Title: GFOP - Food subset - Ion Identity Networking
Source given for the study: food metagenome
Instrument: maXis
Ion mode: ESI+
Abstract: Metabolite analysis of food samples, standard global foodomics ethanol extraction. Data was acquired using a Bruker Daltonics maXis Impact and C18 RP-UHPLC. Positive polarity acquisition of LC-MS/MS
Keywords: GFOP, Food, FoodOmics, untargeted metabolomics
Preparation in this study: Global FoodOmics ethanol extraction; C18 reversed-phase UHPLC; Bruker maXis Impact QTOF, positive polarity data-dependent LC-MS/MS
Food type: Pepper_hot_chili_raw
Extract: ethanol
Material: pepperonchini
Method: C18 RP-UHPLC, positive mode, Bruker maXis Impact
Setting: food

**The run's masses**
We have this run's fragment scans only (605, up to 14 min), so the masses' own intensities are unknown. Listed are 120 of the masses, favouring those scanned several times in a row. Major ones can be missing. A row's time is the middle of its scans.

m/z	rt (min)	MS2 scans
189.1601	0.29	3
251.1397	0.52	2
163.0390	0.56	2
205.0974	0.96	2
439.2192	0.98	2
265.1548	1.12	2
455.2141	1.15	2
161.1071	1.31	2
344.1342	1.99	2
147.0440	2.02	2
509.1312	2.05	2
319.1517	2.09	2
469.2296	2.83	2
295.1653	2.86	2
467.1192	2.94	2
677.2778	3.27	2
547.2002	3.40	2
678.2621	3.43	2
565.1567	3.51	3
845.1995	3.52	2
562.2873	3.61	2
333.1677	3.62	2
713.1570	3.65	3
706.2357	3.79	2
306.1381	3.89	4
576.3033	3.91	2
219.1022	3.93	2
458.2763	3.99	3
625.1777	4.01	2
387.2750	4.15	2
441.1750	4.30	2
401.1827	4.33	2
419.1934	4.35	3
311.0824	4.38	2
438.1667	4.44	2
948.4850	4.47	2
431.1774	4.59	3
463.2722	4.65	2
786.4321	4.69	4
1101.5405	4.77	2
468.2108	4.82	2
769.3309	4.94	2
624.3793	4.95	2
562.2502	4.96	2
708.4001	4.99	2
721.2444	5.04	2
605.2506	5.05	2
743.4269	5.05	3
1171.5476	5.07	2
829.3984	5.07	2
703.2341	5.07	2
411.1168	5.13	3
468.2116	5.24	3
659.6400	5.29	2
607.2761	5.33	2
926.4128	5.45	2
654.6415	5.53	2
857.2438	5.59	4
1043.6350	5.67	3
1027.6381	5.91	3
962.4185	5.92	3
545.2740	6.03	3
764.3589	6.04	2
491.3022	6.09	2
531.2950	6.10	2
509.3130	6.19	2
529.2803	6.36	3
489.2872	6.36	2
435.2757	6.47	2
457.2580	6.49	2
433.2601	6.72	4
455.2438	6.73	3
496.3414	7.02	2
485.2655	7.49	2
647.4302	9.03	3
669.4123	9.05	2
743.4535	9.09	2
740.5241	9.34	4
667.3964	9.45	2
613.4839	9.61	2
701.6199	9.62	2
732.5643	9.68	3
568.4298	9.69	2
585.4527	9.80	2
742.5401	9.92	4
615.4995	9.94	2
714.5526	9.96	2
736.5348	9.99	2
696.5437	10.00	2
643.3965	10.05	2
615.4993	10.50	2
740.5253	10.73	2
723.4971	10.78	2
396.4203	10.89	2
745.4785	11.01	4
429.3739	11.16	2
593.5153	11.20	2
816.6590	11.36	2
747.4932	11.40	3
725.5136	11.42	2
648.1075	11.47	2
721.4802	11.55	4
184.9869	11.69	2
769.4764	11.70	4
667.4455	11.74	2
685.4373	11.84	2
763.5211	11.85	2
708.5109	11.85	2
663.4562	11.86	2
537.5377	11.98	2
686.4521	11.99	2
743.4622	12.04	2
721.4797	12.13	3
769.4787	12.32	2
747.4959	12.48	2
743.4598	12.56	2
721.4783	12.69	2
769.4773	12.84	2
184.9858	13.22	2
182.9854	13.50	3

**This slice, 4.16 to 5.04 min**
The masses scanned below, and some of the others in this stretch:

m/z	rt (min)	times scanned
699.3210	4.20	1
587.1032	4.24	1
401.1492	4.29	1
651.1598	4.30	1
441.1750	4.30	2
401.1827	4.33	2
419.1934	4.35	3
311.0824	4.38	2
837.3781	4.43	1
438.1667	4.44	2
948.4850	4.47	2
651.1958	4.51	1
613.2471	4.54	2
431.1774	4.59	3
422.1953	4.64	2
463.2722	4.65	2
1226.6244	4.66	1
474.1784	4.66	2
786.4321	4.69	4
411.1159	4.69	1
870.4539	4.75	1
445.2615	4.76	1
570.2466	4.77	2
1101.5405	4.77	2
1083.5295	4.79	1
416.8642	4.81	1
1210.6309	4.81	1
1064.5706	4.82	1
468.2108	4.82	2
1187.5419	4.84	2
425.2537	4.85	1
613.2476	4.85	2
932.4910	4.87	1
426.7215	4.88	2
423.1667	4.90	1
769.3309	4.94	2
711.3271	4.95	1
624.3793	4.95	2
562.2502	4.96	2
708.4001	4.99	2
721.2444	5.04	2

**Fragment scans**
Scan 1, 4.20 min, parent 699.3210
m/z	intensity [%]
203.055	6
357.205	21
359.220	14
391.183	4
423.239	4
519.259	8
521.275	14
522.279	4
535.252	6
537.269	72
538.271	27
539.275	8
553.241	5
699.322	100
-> C32H52NaO15+; most likely C32H52O15 as [M+Na]+. No structure assigned.
Assigned peaks: 203.055 C8H11O6+; 391.183 C14H31O12+; 423.239 C23H35O7+; 519.259 C26H40NaO9+; 535.252 C26H40NaO10+; 699.322 C32H52NaO15+ (precursor)
Candidates for C32H52O15 [M+Na]+, with the chance of each: CC1(C(=O)OC2OC(CO)C(O)C(O)C2O)CCC(OC2OC(CO)C(O)C(O)C2O)C2(C)C3CCC4CC3(CCC12)CC4(O)CO, p=0.11; not listed, p=0.89

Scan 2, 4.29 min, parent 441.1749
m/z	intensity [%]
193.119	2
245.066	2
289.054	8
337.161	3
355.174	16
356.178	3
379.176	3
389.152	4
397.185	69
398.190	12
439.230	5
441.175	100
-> C19H30NaO10+; most likely C19H30O10 as [M+Na]+. No structure assigned.
Assigned peaks: 355.174 C16H28NaO7+ (C3H2O3 lost); 397.185 C18H30NaO8+ (CO2 lost); 441.175 C19H30NaO10+ (precursor)

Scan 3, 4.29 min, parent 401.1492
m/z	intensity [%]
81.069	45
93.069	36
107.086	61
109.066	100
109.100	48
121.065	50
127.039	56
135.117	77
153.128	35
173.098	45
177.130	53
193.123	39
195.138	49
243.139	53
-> Low-mass fragments fit 153.128 C10H17O+, 135.117 C10H15+, 121.065 C8H9O+, 109.100 C8H13+, 109.066 C7H9O+, 107.086 C8H11+, 93.069 C7H9+, 81.069 C6H9+.

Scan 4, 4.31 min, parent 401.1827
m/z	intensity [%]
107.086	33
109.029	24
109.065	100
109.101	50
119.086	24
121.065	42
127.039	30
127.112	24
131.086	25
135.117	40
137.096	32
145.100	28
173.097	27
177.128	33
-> The ion is C19H29O9+.
Assigned peaks: 107.086 C8H11+; 109.029 C6H5O2+; 109.065 C7H9O+; 109.101 C8H13+; 119.086 C9H11+; 121.065 C8H9O+; 127.039 C6H7O3+; 127.112 C8H15O+; 131.086 C10H11+; 135.117 C10H15+; 137.096 C9H13O+; 145.100 C11H13+; 173.097 C12H13O+; 177.128 C12H17O+

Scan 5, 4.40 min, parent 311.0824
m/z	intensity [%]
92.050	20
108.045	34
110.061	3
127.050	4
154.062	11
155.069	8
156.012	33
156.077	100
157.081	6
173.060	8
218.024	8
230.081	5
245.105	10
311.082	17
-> [M+H]+ of C12H14N4O4S, probably Sulfadimethoxine, COc1cc(NS(=O)(=O)c2ccc(N)cc2)nc(OC)n1. Likely class: Benzene and substituted derivatives.
Assigned peaks: 92.050 C6H6N+ from *c1ccc(N)cc1; 108.045 C6H6NO+; 154.062 C8H10O3+•; 155.069 C8H11O3+; 156.012 C6H6NO2S+ from *S(=O)(=O)c1ccc(N)cc1; 156.077 C6H10N3O2+ from *Nc1cc(OC)nc(OC)n1; 218.024 C6H8N3O4S+ from *S(=O)(=O)Nc1cc(OC)nc(OC)n1; 245.105 C12H13N4O2+ (H2O2S lost); 311.082 C12H15N4O4S+ (precursor)
Candidates for C12H14N4O4S [M+H]+, with the chance of each: Sulfadimethoxine, COc1cc(NS(=O)(=O)c2ccc(N)cc2)nc(OC)n1, p=0.79; sulphamoprine, COc1cc(OC)nc(NS(=O)(=O)c2ccc(N)cc2)n1, p=0.09; Sulfadoxine, COc1ncnc(NS(=O)(=O)c2ccc(N)cc2)c1OC, p=0.05; not listed, p=0.07

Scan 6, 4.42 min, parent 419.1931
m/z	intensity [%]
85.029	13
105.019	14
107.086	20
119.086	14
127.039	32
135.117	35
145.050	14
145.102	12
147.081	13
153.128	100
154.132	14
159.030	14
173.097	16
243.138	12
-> Appears at about the same time as scan 2, and the two masses fit one molecule, C19H30O10, as [M+Na]+ there and [M+H]+ here. That would make the ion C19H31O10+.
Assigned peaks: 85.029 C4H5O2+; 105.019 C3H5O4+; 107.086 C8H11+; 119.086 C9H11+; 127.039 C6H7O3+; 135.117 C10H15+; 145.050 C6H9O4+; 145.102 C11H13+; 147.081 C10H11O+; 153.128 C10H17O+; 159.030 C6H7O5+; 173.097 C12H13O+; 243.138 C16H19O2+
Candidates for C19H30O10 [M+H]+, with the chance of each: CC(C)C1=CC(OC2OC(COC(=O)CC(=O)O)C(O)C(O)C2O)C(C)(O)CC1, p=0.10; CC(C)C1=C(OC2OC(COC(=O)CC(=O)O)C(O)C(O)C2O)CC(C)(O)CC1, p=0.05; not listed, p=0.85

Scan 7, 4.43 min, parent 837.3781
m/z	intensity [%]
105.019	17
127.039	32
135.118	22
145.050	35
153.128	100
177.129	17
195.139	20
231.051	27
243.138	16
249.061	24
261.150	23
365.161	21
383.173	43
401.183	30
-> Ion formula probably C38H61O20+.
Assigned peaks: 105.019 C3H5O4+; 127.039 C6H7O3+; 135.118 C10H15+; 145.050 C6H9O4+; 153.128 C10H17O+; 231.051 C9H11O7+; 243.138 C16H19O2+; 249.061 C9H13O8+; 261.150 C16H21O3+; 365.161 C19H25O7+; 401.183 C19H29O9+

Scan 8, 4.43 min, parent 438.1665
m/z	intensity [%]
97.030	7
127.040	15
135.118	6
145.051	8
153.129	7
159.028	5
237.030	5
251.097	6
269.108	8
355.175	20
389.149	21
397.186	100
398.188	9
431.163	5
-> Low-mass fragments fit 135.118 C10H15+, 127.040 C6H7O3+.

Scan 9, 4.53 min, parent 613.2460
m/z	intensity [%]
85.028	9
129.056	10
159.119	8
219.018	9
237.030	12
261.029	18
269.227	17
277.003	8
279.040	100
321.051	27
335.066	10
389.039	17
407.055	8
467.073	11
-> Low-mass fragments fit 85.028 C4H5O2+.

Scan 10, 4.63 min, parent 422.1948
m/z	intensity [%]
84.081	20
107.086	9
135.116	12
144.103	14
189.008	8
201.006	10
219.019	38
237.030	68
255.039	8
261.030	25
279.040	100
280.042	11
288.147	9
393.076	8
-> Low-mass fragments fit 144.103 C7H14NO2+, 135.116 C10H15+, 107.086 C8H11+, 84.081 C5H10N+. Often a marker: 84.081 (lysine or pipecolate immonium); isomers are possible.

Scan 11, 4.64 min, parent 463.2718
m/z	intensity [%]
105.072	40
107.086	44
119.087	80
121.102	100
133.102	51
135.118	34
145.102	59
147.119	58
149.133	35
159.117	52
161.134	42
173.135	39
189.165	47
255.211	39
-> Low-mass fragments fit 159.117 C12H15+, 149.133 C11H17+, 145.102 C11H13+, 121.102 C9H13+, 107.086 C8H11+.

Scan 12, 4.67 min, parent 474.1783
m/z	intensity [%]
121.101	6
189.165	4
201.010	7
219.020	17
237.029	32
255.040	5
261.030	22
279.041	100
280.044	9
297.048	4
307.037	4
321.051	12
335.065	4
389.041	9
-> Low-mass fragments fit 121.101 C9H13+. Tentative formulas, best first: C21H32NO9S+, score 0.15.

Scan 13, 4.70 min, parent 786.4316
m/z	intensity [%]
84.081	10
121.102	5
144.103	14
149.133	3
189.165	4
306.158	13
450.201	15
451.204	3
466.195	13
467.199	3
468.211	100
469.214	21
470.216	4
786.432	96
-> Low-mass fragments fit 144.103 C7H14NO2+, 84.081 C5H10N+.

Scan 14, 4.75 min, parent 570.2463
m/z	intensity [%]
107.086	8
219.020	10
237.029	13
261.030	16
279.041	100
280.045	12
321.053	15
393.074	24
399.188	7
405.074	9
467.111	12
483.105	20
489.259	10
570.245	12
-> Low-mass fragments fit 107.086 C8H11+.

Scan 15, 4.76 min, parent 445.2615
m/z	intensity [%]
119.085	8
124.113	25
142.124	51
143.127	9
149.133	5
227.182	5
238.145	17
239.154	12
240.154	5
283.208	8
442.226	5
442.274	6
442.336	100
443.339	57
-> Low-mass fragments fit 124.113 C8H14N+, 119.085 C9H11+.

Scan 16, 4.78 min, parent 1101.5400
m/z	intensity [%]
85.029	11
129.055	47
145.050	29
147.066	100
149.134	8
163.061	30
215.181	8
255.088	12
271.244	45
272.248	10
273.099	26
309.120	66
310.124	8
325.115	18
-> Ion formula probably C50H85O26+. A better scan would help confirm this.

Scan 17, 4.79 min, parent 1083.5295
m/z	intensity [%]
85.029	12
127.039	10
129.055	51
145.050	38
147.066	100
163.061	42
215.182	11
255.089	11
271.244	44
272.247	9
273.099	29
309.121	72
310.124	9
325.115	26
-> Ion formula probably C50H83O25+. This ion alone may not settle the call.
Assigned peaks: 127.039 C6H7O3+; 129.055 C6H9O3+; 145.050 C6H9O4+; 147.066 C6H11O4+; 163.061 C6H11O5+; 325.115 C12H21O10+

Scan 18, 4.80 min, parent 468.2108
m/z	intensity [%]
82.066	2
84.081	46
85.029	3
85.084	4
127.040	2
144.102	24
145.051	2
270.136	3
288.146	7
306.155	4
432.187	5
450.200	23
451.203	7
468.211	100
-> Ion formula probably C19H34NO12+.
Assigned peaks: 82.066 C5H8N+; 84.081 C5H10N+; 85.029 C4H5O2+; 127.040 C6H7O3+; 144.102 C7H14NO2+; 288.146 C13H22NO6+; 306.155 C13H24NO7+; 432.187 C19H30NO10+ (2 H2O lost); 468.211 C19H34NO12+ (precursor)

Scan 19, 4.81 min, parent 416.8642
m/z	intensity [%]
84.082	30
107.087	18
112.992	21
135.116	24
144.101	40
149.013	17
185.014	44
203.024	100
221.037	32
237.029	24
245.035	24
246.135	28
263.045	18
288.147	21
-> Low-mass fragments fit 135.116 C10H15+.

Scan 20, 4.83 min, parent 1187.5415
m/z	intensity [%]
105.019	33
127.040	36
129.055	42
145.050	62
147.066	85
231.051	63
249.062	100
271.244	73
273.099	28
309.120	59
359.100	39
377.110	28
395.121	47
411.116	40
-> Low-mass fragments fit 129.055 C6H9O3+, 127.040 C6H7O3+, 105.019 C3H5O4+.

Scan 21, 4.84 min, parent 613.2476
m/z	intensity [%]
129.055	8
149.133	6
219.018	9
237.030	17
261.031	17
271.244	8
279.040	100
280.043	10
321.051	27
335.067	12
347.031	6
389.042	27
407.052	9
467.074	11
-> Low-mass fragments fit 149.133 C11H17+, 129.055 C6H9O3+.

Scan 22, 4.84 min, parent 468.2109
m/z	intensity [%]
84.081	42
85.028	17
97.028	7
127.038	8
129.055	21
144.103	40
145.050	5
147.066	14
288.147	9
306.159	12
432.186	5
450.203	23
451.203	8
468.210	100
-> Precursor loses C6H10O5 to 306.159, C6H12O6 to 288.147, C12H20O10 to 144.103. Low-mass fragments fit 144.103 C7H14NO2+, 129.055 C6H9O3+, 85.028 C4H5O2+, 84.081 C5H10N+. Often a marker: 84.081 (lysine or pipecolate immonium); isomers are possible.

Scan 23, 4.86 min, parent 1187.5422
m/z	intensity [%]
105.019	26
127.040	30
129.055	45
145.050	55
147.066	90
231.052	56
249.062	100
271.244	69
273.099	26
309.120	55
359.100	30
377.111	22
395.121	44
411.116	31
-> Low-mass fragments fit 129.055 C6H9O3+, 127.040 C6H7O3+, 105.019 C3H5O4+.

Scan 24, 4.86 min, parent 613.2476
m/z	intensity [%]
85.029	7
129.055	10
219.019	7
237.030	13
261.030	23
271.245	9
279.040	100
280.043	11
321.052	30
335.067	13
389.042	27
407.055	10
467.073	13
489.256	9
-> Low-mass fragments fit 129.055 C6H9O3+, 85.029 C4H5O2+.

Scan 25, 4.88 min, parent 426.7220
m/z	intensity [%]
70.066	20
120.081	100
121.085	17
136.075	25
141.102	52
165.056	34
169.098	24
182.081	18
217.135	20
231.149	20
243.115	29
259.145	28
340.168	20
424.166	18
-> Low-mass fragments fit 120.081 C8H10N+, 70.066 C4H8N+. Often a marker: 120.081 (phenylalanine immonium), 70.066 (proline immonium); isomers are possible.

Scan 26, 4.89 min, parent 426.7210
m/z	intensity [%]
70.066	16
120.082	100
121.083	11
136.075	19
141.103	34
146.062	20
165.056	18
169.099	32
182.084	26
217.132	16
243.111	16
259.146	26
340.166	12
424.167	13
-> Low-mass fragments fit 141.103 C7H13N2O+.

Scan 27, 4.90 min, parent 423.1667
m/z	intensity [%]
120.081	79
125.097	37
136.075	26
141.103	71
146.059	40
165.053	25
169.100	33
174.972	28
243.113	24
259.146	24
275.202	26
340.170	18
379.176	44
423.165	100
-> Precursor loses CO2 to 379.176. Low-mass fragments fit 141.103 C7H13N2O+, 120.081 C8H10N+. Often a marker: 120.081 (phenylalanine immonium); isomers are possible.

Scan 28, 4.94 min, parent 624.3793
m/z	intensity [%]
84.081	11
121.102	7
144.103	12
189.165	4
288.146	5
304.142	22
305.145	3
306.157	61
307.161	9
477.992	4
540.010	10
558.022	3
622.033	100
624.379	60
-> Low-mass fragments fit 144.103 C7H14NO2+, 121.102 C9H13+, 84.081 C5H10N+.

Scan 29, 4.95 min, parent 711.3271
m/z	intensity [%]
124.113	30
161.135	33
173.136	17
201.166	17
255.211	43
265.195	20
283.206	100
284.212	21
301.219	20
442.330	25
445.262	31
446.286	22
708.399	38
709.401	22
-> Low-mass fragments fit 124.113 C8H14N+.

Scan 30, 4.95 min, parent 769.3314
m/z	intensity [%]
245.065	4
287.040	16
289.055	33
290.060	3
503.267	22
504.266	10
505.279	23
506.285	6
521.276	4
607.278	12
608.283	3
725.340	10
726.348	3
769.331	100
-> Precursor loses CO2 to 725.340, C6H10O5 to 607.278.

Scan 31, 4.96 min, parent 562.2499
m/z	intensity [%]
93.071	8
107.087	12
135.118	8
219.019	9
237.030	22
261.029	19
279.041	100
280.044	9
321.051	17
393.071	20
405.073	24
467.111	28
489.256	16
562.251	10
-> No confident match or formula.

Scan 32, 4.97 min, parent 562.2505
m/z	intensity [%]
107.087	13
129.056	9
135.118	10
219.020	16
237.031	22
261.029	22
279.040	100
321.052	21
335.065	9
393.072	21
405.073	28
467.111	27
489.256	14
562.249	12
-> Low-mass fragments fit 129.056 C6H9O3+.

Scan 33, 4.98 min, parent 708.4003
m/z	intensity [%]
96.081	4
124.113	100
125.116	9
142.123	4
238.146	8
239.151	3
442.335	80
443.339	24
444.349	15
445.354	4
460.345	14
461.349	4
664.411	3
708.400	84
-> Low-mass fragments fit 124.113 C8H14N+. Tentative formulas, best first: C34H62NO12S+, score 0.13.

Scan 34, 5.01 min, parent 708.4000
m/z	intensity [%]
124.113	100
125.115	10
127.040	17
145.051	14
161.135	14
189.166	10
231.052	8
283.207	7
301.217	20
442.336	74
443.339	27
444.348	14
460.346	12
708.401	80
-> Low-mass fragments fit 127.040 C6H7O3+, 124.113 C8H14N+.

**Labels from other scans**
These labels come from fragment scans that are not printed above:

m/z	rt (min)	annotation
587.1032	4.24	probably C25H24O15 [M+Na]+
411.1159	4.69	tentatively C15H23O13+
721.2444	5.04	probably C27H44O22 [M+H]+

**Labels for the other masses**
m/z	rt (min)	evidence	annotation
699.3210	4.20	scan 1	probably C32H52O15 [M+Na]+
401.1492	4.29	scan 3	not assigned
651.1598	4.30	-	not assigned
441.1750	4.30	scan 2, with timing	probably [M+Na]+ of the molecule that gives 419.1934 (C19H30O10)
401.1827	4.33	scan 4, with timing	probably [M+H-H2O]+ of the molecule that gives 419.1934 (C19H30O10)
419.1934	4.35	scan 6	probably C19H30O10 [M+H]+
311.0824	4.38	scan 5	likely Sulfadimethoxine, C12H14N4O4S [M+H]+, often an added standard
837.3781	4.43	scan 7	tentatively C38H61O20+
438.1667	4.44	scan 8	not assigned
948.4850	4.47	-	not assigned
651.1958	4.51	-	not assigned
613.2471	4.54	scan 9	not assigned
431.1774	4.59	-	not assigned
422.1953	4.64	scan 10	not assigned
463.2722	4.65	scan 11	not assigned
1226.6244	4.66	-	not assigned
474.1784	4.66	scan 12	not assigned
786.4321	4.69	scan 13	not assigned
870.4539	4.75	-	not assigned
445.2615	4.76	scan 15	not assigned
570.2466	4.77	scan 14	not assigned
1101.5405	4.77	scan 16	tentatively C50H85O26+
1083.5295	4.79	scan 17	tentatively C50H83O25+
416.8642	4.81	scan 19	not assigned
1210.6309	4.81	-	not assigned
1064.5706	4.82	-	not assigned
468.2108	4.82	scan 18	tentatively C19H34NO12+
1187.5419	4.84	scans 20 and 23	not assigned
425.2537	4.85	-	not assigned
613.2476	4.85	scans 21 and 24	not assigned
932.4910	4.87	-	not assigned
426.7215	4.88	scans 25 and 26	not assigned
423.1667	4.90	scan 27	not assigned
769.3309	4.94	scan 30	not assigned
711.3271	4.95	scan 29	not assigned
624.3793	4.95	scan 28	not assigned
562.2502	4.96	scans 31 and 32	not assigned
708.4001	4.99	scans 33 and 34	not assigned

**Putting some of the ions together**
- At 4.35 min, 3 masses probably come from one molecule, C19H30O10: 419.1934 [M+H]+, 441.1750 [M+Na]+ and 401.1827 [M+H-H2O]+.